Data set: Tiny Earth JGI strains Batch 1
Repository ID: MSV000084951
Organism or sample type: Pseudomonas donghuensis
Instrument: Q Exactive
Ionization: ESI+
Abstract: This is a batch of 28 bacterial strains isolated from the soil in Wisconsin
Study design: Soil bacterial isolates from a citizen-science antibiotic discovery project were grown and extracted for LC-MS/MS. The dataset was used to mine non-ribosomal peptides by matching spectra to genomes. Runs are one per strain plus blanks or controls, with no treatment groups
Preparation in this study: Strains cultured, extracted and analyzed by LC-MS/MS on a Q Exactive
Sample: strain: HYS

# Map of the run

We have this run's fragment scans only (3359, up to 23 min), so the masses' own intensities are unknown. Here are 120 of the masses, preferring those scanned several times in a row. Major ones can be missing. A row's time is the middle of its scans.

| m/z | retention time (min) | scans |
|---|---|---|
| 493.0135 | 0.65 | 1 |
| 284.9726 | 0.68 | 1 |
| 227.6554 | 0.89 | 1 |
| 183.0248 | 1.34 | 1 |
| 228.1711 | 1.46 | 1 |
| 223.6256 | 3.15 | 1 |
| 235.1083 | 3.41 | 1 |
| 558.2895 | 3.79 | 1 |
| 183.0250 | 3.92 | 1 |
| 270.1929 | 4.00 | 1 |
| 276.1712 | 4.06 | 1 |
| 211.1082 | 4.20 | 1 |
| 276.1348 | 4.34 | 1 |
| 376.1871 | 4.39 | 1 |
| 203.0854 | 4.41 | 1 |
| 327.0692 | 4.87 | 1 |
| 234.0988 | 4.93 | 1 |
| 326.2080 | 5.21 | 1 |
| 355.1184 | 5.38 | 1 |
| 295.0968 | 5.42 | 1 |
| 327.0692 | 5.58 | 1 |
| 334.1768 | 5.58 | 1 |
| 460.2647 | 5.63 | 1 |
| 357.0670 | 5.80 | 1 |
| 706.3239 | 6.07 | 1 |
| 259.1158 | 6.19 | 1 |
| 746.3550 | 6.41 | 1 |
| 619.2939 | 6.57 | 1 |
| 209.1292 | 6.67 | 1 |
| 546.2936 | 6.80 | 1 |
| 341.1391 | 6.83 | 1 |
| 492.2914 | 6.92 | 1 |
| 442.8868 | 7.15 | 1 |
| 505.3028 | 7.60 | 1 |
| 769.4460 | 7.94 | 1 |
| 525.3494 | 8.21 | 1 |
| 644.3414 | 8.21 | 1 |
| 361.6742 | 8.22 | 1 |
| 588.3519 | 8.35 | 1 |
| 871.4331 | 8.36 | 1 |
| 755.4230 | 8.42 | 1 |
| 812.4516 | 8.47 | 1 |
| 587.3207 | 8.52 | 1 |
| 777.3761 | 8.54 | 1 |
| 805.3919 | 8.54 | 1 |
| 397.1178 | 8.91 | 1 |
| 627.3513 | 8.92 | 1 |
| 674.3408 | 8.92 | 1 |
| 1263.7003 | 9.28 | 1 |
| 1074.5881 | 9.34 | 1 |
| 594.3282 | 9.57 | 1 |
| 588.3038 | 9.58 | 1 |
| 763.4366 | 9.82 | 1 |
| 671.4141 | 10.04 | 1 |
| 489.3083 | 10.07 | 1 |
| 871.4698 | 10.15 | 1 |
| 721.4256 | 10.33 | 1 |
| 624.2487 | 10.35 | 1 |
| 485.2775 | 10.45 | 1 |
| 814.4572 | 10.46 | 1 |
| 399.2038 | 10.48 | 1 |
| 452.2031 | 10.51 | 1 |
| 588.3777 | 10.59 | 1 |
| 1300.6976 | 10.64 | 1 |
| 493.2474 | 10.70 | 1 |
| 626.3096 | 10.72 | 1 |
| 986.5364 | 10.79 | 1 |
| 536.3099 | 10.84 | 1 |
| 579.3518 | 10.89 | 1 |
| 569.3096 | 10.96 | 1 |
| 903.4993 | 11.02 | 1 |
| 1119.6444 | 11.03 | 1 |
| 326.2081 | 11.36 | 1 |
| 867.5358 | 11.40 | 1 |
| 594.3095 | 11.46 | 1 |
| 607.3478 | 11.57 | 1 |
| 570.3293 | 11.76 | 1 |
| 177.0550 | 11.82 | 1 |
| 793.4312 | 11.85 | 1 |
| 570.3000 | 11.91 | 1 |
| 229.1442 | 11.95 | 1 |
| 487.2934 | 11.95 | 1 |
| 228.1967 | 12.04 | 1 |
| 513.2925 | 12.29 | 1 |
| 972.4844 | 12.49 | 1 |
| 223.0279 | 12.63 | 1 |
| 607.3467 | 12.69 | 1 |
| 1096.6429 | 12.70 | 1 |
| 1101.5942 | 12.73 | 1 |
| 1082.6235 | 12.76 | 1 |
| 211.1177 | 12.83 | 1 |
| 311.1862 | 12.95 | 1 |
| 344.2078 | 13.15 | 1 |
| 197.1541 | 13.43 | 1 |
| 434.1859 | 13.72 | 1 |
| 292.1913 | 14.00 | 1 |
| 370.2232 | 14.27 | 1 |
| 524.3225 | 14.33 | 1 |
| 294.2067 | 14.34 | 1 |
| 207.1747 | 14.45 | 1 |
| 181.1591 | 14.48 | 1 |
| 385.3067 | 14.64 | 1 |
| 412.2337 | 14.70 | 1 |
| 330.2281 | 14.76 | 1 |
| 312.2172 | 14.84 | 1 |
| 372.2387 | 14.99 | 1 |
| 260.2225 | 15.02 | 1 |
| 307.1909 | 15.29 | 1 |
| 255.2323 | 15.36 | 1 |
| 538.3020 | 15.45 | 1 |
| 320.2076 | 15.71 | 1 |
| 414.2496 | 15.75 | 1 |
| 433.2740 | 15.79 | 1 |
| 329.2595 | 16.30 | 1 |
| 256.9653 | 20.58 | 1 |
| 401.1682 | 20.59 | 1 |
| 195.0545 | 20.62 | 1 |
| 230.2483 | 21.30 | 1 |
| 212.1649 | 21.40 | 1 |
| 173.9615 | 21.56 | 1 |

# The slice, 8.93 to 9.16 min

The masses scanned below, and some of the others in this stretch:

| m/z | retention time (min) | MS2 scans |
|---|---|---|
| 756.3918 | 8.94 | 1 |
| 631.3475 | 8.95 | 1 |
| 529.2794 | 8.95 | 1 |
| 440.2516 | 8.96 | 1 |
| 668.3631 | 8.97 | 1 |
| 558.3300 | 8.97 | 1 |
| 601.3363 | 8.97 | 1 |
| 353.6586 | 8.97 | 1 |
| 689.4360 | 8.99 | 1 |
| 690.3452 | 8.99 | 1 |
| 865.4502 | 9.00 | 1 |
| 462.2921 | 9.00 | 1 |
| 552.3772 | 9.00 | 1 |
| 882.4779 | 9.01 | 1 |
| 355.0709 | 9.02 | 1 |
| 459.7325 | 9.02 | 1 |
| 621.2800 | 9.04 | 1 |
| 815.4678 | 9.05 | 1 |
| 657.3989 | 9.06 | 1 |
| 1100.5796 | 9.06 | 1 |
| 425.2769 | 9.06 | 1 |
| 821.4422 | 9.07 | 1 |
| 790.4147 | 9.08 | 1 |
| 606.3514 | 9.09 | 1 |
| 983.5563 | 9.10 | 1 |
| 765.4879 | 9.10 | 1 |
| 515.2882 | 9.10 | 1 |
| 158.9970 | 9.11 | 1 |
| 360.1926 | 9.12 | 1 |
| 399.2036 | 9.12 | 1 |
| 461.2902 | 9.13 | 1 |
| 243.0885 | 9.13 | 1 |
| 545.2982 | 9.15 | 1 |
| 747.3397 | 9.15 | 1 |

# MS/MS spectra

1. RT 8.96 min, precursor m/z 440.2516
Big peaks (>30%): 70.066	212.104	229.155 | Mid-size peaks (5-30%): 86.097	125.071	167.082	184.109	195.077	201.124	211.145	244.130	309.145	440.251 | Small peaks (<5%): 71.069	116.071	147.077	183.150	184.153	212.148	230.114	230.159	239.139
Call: Ion C20H34N5O6+, likely [M+H]+ of C20H33N5O6; structure open. This scan alone may not settle the call.
Annotated peaks: 440.251 C20H34N5O6+ precursor; 244.130 C10H18N3O4+; 229.155 C11H21N2O3+; 212.104 C9H14N3O3+; 211.145 C11H19N2O2+; 201.124 C9H17N2O3+; 195.077 C9H11N2O3+; 184.109 C8H14N3O2+; 183.150 C10H19N2O+; 167.082 C8H11N2O2+; 147.077 C5H11N2O3+; 125.071 C6H9N2O+; 86.097 C5H12N+; 70.066 C4H8N+

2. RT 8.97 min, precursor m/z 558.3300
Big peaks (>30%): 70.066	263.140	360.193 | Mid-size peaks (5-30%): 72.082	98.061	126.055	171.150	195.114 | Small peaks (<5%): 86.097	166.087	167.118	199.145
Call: Tentatively CC(C)C(N)C(=O)NC(C(=O)N1CCCC1C(=O)N1CCCC1C(=O)NC(Cc1ccccc1)C(=O)O)C(C)C or a related isomer (C29H43N5O6, [M+H]+).
Annotated peaks: 360.193 C19H26N3O4+; 263.140 C14H19N2O3+; 195.114 C10H15N2O2+; 171.150 C9H19N2O+; 126.055 C6H8NO2+; 98.061 C5H8NO+; 72.082 C4H10N+; 70.066 C4H8N+

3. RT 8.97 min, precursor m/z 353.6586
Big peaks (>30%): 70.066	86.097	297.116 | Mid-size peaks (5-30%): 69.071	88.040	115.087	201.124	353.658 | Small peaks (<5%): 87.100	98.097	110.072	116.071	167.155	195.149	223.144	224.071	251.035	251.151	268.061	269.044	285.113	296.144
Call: By mass alone: 115.087 C5H11N2O+, 88.040 C3H6NO2+, 86.097 C5H12N+.

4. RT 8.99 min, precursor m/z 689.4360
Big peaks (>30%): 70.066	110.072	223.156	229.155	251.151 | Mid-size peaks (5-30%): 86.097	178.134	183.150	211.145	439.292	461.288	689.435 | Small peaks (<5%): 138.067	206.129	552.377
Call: Tentatively CC(C)CC(NC(=O)C1CCCN1C(=O)C(CC(C)C)NC(=O)C1CCCN1C(=O)C(CC(C)C)NC(=O)C(N)Cc1cnc[nH]1)C(=O)O or a related isomer (C34H56N8O7, [M+H]+).
Candidates for C34H56N8O7 [M+H]+, with the chance of each: 31% CC(C)CC(NC(=O)C1CCCN1C(=O)C(CC(C)C)NC(=O)C1CCCN1C(=O)C(CC(C)C)NC(=O)C(N)Cc1cnc[nH]1)C(=O)O; 4% CC(C)CC(N)C(=O)NC(Cc1cnc[nH]1)C(=O)NC(CC(C)C)C(=O)N1CCCC1C(=O)NC(CC(C)C)C(=O)N1CCCC1C(=O)O; 65% something else
Annotated peaks: 689.435 C34H57N8O7+ precursor; 461.288 C23H37N6O4+; 439.292 C22H39N4O5+; 251.151 C12H19N4O2+; 229.155 C11H21N2O3+; 223.156 C11H19N4O+; 211.145 C11H19N2O2+; 183.150 C10H19N2O+; 178.134 C10H16N3+; 138.067 C6H8N3O+; 110.072 C5H8N3+; 86.097 C5H12N+; 70.066 C4H8N+

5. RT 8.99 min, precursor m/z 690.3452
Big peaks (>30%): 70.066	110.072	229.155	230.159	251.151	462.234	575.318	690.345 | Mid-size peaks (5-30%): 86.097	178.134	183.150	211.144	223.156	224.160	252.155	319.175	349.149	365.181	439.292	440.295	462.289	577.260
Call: Ion C30H49N7NaO10+, likely [M+Na]+ of C30H49N7O10; structure open. This scan alone may not settle the call.
Annotated peaks: 690.345 C30H49N7NaO10+ precursor; 577.260 C24H38N6NaO9+; 575.318 C26H44N6NaO7+; 251.151 C12H19N4O2+; 229.155 C11H21N2O3+; 224.160 C7H19N7Na+; 223.156 C11H19N4O+; 211.144 C11H19N2O2+; 183.150 C10H19N2O+; 178.134 C10H16N3+; 110.072 C5H8N3+; 86.097 C5H12N+; 70.066 C4H8N+

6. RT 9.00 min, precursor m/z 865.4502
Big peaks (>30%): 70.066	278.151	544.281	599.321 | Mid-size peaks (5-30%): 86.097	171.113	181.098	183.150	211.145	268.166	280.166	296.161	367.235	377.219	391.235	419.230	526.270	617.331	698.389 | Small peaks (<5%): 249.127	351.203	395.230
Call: Ion formula probably C40H65N8O11S+. This scan alone may not settle the call.
Annotated peaks: 367.235 C18H31N4O4+; 296.161 C14H22N3O4+; 280.166 C14H22N3O3+; 278.151 C14H20N3O3+; 268.166 C13H22N3O3+; 211.145 C11H19N2O2+; 183.150 C10H19N2O+; 171.113 C8H15N2O2+; 86.097 C5H12N+; 70.066 C4H8N+

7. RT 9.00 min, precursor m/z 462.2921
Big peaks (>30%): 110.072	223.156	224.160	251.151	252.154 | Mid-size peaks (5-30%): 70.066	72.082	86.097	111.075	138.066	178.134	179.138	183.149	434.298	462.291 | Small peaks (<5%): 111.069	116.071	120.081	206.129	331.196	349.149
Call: By mass alone: 138.066 C6H8N3O+, 110.072 C5H8N3+, 86.097 C5H12N+.

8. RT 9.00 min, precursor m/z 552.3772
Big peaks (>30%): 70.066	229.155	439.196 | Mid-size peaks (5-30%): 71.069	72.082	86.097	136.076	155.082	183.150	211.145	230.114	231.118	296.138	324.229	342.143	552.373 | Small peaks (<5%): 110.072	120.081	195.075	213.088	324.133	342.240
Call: Ion C28H50N5O6+, likely [M+H]+ of C28H49N5O6; structure open.
Candidates for C28H49N5O6 [M+H]+, with the chance of each: 23% CC(C)CC(N)C(=O)N1CCCC1C(=O)NC(CC(C)C)C(=O)N1CCCC1C(=O)NC(CC(C)C)C(=O)O; 8% CCC(C)C(N)C(=O)N1CCCC1C(=O)NC(C(=O)N1CCCC1C(=O)NC(C(=O)O)C(C)CC)C(C)CC (in silico); 69% something else
Annotated peaks: 552.373 C28H50N5O6+ precursor; 342.240 C17H32N3O4+; 324.229 C17H30N3O3+; 296.138 C14H20N2O5+•; 230.114 C9H16N3O4+; 229.155 C11H21N2O3+; 213.088 C9H13N2O4+; 211.145 C11H19N2O2+; 183.150 C10H19N2O+; 155.082 C7H11N2O2+; 136.076 C8H10NO+; 120.081 C8H10N+; 86.097 C5H12N+; 72.082 C4H10N+; 70.066 C4H8N+

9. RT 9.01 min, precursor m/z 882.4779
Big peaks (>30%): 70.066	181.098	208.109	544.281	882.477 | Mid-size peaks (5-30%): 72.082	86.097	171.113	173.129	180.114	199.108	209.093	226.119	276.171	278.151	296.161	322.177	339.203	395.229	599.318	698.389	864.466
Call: Ion formula probably C40H68N9O11S+. This ion alone may not settle the call.
Annotated peaks: 882.477 C40H68N9O11S+ precursor; 864.466 C40H66N9O10S+ (loss of H2O); 322.177 C16H24N3O4+; 296.161 C14H22N3O4+; 278.151 C14H20N3O3+; 180.114 C9H14N3O+; 173.129 C8H17N2O2+; 171.113 C8H15N2O2+; 86.097 C5H12N+; 72.082 C4H10N+; 70.066 C4H8N+

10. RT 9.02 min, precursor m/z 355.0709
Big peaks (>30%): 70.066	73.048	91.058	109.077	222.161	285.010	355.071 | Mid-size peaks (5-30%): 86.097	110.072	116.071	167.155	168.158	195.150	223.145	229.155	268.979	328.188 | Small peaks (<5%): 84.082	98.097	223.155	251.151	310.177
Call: Likely siloxane background ion.

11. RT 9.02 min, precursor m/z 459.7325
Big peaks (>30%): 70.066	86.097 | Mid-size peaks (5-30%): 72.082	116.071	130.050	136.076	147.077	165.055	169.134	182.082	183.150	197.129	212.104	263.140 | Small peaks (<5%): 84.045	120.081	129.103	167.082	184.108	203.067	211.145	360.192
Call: By mass alone: 169.134 C9H17N2O+, 147.077 C5H11N2O3+, 136.076 C8H10NO+, 130.050 C5H8NO3+, 116.071 C5H10NO2+, 86.097 C5H12N+.

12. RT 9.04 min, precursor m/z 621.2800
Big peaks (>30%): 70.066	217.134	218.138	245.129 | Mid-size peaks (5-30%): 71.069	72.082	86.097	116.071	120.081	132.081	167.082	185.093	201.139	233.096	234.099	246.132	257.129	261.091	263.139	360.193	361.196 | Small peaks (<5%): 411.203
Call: By mass alone: 167.082 C8H11N2O2+, 132.081 C9H10N+, 120.081 C8H10N+, 116.071 C5H10NO2+, 86.097 C5H12N+.

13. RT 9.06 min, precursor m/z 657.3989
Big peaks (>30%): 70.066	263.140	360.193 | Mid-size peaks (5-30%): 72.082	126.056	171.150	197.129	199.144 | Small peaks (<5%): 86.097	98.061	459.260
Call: Tentatively CC(C)C(N)C(=O)NC(C(=O)NC(C(=O)N1CCCC1C(=O)N1CCCC1C(=O)NC(Cc1ccccc1)C(=O)O)C(C)C)C(C)C or a related isomer (C34H52N6O7, [M+H]+).
Annotated peaks: 360.193 C19H26N3O4+; 263.140 C14H19N2O3+; 199.144 C10H19N2O2+; 197.129 C10H17N2O2+; 171.150 C9H19N2O+; 126.056 C6H8NO2+; 72.082 C4H10N+; 70.066 C4H8N+

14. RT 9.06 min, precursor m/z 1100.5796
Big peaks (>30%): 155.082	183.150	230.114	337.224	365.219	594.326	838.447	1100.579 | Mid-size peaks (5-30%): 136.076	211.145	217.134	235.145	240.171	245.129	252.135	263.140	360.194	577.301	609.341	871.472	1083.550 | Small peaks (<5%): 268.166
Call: Tentatively CCC(C)C(NC(=O)C1CCCN1C(=O)CNC(=O)C1CCCN1C(=O)C(Cc1ccccc1)NC(=O)C1CCCN1C(=O)C(Cc1ccc(O)cc1)NC(=O)C(N)C(C)C)C(=O)N1CCCC1C(=O)NC(CC(N)=O)C(=O)O or a related isomer (C55H77N11O13, [M+H]+).
Annotated peaks: 1100.579 C55H78N11O13+ precursor; 268.166 C13H22N3O3+; 263.140 C14H19N2O3+; 252.135 C12H18N3O3+; 245.129 C14H17N2O2+; 240.171 C12H22N3O2+; 235.145 C13H19N2O2+; 230.114 C9H16N3O4+; 217.134 C13H17N2O+; 211.145 C11H19N2O2+; 183.150 C10H19N2O+; 155.082 C7H11N2O2+; 136.076 C8H10NO+

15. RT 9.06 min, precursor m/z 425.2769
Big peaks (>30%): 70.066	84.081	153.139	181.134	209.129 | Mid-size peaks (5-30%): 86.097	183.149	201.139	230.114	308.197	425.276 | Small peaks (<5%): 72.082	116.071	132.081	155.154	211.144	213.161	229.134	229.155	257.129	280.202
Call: Ion C21H37N4O5+, likely [M+H]+ of C21H36N4O5; structure open.
Annotated peaks: 425.276 C21H37N4O5+ precursor; 308.197 C16H26N3O3+; 230.114 C9H16N3O4+; 211.144 C11H19N2O2+; 209.129 C11H17N2O2+; 201.139 C13H17N2+; 183.149 C10H19N2O+; 181.134 C10H17N2O+; 153.139 C9H17N2+; 132.081 C9H10N+; 86.097 C5H12N+; 84.081 C5H10N+; 72.082 C4H10N+; 70.066 C4H8N+

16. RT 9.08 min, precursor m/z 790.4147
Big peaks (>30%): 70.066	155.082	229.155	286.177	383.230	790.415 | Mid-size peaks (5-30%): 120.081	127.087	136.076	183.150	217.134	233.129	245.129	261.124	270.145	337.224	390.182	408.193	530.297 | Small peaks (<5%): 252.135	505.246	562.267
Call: [M+H]+ of C41H55N7O9; probably CCC(C)C(NC(=O)C1CCCN1C(=O)CNC(=O)C1CCCN1C(=O)C(Cc1ccccc1)NC(=O)C1CCCN1C(=O)C(N)Cc1ccc(O)cc1)C(=O)O or a near isomer.
Annotated peaks: 790.415 C41H56N7O9+ precursor; 562.267 C30H36N5O6+; 530.297 C24H42N4O9+•; 408.193 C23H26N3O4+; 390.182 C23H24N3O3+; 286.177 C13H24N3O4+; 270.145 C12H20N3O4+; 261.124 C14H17N2O3+; 245.129 C14H17N2O2+; 233.129 C13H17N2O2+; 229.155 C11H21N2O3+; 217.134 C13H17N2O+; 183.150 C10H19N2O+; 155.082 C7H11N2O2+; 136.076 C8H10NO+; 127.087 C6H11N2O+; 120.081 C8H10N+; 70.066 C4H8N+

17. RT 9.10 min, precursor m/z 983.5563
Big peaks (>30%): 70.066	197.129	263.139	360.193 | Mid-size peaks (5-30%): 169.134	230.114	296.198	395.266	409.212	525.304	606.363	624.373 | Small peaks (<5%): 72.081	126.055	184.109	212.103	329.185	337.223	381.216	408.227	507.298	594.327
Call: Ion C48H75N10O12+, likely [M+H]+ of C48H74N10O12; structure open.
Annotated peaks: 409.212 C20H25N8O2+; 360.193 C19H26N3O4+; 296.198 C15H26N3O3+; 263.139 C14H19N2O3+; 230.114 C9H16N3O4+; 212.103 C9H14N3O3+; 197.129 C10H17N2O2+; 184.109 C8H14N3O2+; 169.134 C9H17N2O+; 126.055 C6H8NO2+; 72.081 C4H10N+; 70.066 C4H8N+

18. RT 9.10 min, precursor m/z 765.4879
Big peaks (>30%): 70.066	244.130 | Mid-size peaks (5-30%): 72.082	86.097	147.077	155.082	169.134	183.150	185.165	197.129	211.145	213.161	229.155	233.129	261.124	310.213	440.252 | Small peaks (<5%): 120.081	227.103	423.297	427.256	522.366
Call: Ion formula probably C37H65N8O9+. The call may need more than this one scan.
Annotated peaks: 440.252 C20H34N5O6+; 261.124 C14H17N2O3+; 244.130 C10H18N3O4+; 233.129 C13H17N2O2+; 229.155 C11H21N2O3+; 213.161 C11H21N2O2+; 211.145 C11H19N2O2+; 197.129 C10H17N2O2+; 185.165 C10H21N2O+; 183.150 C10H19N2O+; 169.134 C9H17N2O+; 155.082 C7H11N2O2+; 147.077 C5H11N2O3+; 120.081 C8H10N+; 86.097 C5H12N+; 72.082 C4H10N+; 70.066 C4H8N+

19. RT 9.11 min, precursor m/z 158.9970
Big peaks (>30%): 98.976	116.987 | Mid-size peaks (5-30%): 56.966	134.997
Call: Likely inorganic or metal-containing ion.

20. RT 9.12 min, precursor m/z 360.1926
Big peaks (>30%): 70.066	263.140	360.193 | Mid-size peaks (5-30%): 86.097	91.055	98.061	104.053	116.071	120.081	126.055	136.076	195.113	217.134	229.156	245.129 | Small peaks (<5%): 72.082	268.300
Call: Tentatively Pro-Pro-Phe, O=C(O)C(Cc1ccccc1)NC(=O)C1CCCN1C(=O)C1CCCN1 or a related isomer (C19H25N3O4, [M+H]+). Class: Polypeptides.
Candidates for C19H25N3O4 [M+H]+, with the chance of each: 34% Pro-Pro-Phe, O=C(O)C(Cc1ccccc1)NC(=O)C1CCCN1C(=O)C1CCCN1; 4% Pro-Phe-Pro, O=C(NC(Cc1ccccc1)C(=O)N1CCCC1C(=O)O)C1CCCN1; 62% something else
Annotated peaks: 360.193 C19H26N3O4+ precursor; 263.140 C14H19N2O3+ (loss of C5H7NO); 245.129 C14H17N2O2+; 229.156 C11H21N2O3+; 217.134 C13H17N2O+; 195.113 C10H15N2O2+; 136.076 C8H10NO+; 126.055 C6H8NO2+; 120.081 C8H10N+; 116.071 C5H10NO2+; 98.061 C5H8NO+; 91.055 C7H7+; 86.097 C5H12N+; 72.082 C4H10N+; 70.066 C4H8N+

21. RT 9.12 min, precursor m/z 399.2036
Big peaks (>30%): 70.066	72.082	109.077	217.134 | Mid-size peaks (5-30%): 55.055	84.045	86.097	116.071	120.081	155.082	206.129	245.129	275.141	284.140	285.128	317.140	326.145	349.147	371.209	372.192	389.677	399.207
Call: Ion C21H27N4O4+, likely [M+H]+ of C21H26N4O4; structure open. This scan alone may not settle the call.
Annotated peaks: 399.207 C21H27N4O4+ precursor; 372.192 C20H26N3O4+ (loss of HCN); 371.209 C20H27N4O3+ (loss of CO); 317.140 C19H17N4O+; 284.140 C16H18N3O2+; 275.141 C15H19N2O3+; 245.129 C14H17N2O2+; 217.134 C13H17N2O+; 206.129 C11H16N3O+; 155.082 C7H11N2O2+; 120.081 C8H10N+; 116.071 C5H10NO2+; 109.077 C6H9N2+; 86.097 C5H12N+; 84.045 C4H6NO+; 72.082 C4H10N+; 70.066 C4H8N+; 55.055 C4H7+

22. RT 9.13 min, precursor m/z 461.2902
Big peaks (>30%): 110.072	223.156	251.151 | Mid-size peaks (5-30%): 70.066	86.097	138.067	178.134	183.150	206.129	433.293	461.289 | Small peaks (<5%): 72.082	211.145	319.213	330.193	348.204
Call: By mass alone: 138.067 C6H8N3O+, 110.072 C5H8N3+, 86.097 C5H12N+.

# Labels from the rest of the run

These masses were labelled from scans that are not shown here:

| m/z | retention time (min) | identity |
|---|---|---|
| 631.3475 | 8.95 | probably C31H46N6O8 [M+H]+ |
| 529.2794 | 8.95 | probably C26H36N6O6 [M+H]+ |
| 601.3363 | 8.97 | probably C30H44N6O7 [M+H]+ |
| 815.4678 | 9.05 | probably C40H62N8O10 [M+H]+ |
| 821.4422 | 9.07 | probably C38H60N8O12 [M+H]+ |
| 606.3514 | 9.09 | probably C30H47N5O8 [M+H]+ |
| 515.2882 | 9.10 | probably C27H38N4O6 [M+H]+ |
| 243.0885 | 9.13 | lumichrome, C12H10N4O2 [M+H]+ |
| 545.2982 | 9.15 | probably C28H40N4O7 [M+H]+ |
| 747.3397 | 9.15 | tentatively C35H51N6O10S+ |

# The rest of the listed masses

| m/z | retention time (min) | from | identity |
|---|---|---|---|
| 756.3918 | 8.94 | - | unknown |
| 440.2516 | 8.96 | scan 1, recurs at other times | probably C20H33N5O6 [M+H]+ (perhaps background, or a peak's tail) |
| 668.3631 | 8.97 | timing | probably [M+H]+ of the molecule that gives 690.3452 (C30H49N7O10) |
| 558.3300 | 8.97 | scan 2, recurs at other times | tentatively CC(C)C(N)C(=O)NC(C(=O)N1CCCC1C(=O)N1CCCC1C(=O)NC(Cc1ccccc1)C(=O)O)C(C)C or an isomer, C29H43N5O6 [M+H]+ (perhaps background, or a peak's tail) |
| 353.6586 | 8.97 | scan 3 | unknown |
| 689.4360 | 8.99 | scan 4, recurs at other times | tentatively CC(C)CC(NC(=O)C1CCCN1C(=O)C(CC(C)C)NC(=O)C1CCCN1C(=O)C(CC(C)C)NC(=O)C(N)Cc1cnc[nH]1)C(=O)O or an isomer, C34H56N8O7 [M+H]+ (perhaps background, or a peak's tail) |
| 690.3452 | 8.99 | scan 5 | probably C30H49N7O10 [M+Na]+ |
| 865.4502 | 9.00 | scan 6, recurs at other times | tentatively C40H65N8O11S+ (perhaps background, or a peak's tail) |
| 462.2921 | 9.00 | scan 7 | unknown |
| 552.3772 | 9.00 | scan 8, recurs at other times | probably C28H49N5O6 [M+H]+ (perhaps background, or a peak's tail) |
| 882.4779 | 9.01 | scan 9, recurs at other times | tentatively C40H68N9O11S+ (perhaps background, or a peak's tail) |
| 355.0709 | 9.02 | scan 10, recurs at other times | probably a siloxane background ion (perhaps background, or a peak's tail) |
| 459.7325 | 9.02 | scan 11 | unknown |
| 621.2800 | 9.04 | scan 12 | unknown |
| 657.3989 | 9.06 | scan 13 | tentatively CC(C)C(N)C(=O)NC(C(=O)NC(C(=O)N1CCCC1C(=O)N1CCCC1C(=O)NC(Cc1ccccc1)C(=O)O)C(C)C)C(C)C or an isomer, C34H52N6O7 [M+H]+ |
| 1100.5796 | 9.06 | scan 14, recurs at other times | tentatively CCC(C)C(NC(=O)C1CCCN1C(=O)CNC(=O)C1CCCN1C(=O)C(Cc1ccccc1)NC(=O)C1CCCN1C(=O)C(Cc1ccc(O)cc1)NC(=O)C(N)C(C)C)C(=O)N1CCCC1C(=O)NC(CC(N)=O)C(=O)O or an isomer, C55H77N11O13 [M+H]+ (perhaps background, or a peak's tail) |
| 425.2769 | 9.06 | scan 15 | probably C21H36N4O5 [M+H]+ |
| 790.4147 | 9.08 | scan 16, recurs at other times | likely CCC(C)C(NC(=O)C1CCCN1C(=O)CNC(=O)C1CCCN1C(=O)C(Cc1ccccc1)NC(=O)C1CCCN1C(=O)C(N)Cc1ccc(O)cc1)C(=O)O or an isomer, C41H55N7O9 [M+H]+ (perhaps background, or a peak's tail) |
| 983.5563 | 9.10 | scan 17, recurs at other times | probably C48H74N10O12 [M+H]+ (perhaps background, or a peak's tail) |
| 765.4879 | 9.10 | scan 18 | tentatively C37H65N8O9+ |
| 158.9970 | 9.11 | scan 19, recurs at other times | probably an inorganic or metal-containing ion (perhaps background, or a peak's tail) |
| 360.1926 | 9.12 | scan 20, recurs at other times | tentatively Pro-Pro-Phe or an isomer, C19H25N3O4 [M+H]+ (perhaps background, or a peak's tail) |
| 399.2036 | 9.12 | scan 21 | probably C21H26N4O4 [M+H]+ |
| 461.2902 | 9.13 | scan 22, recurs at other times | unknown (perhaps background, or a peak's tail) |

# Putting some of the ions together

- At 8.99 min, 2 masses probably come from one molecule, C30H49N7O10: 690.3452 [M+Na]+ and 668.3631 [M+H]+.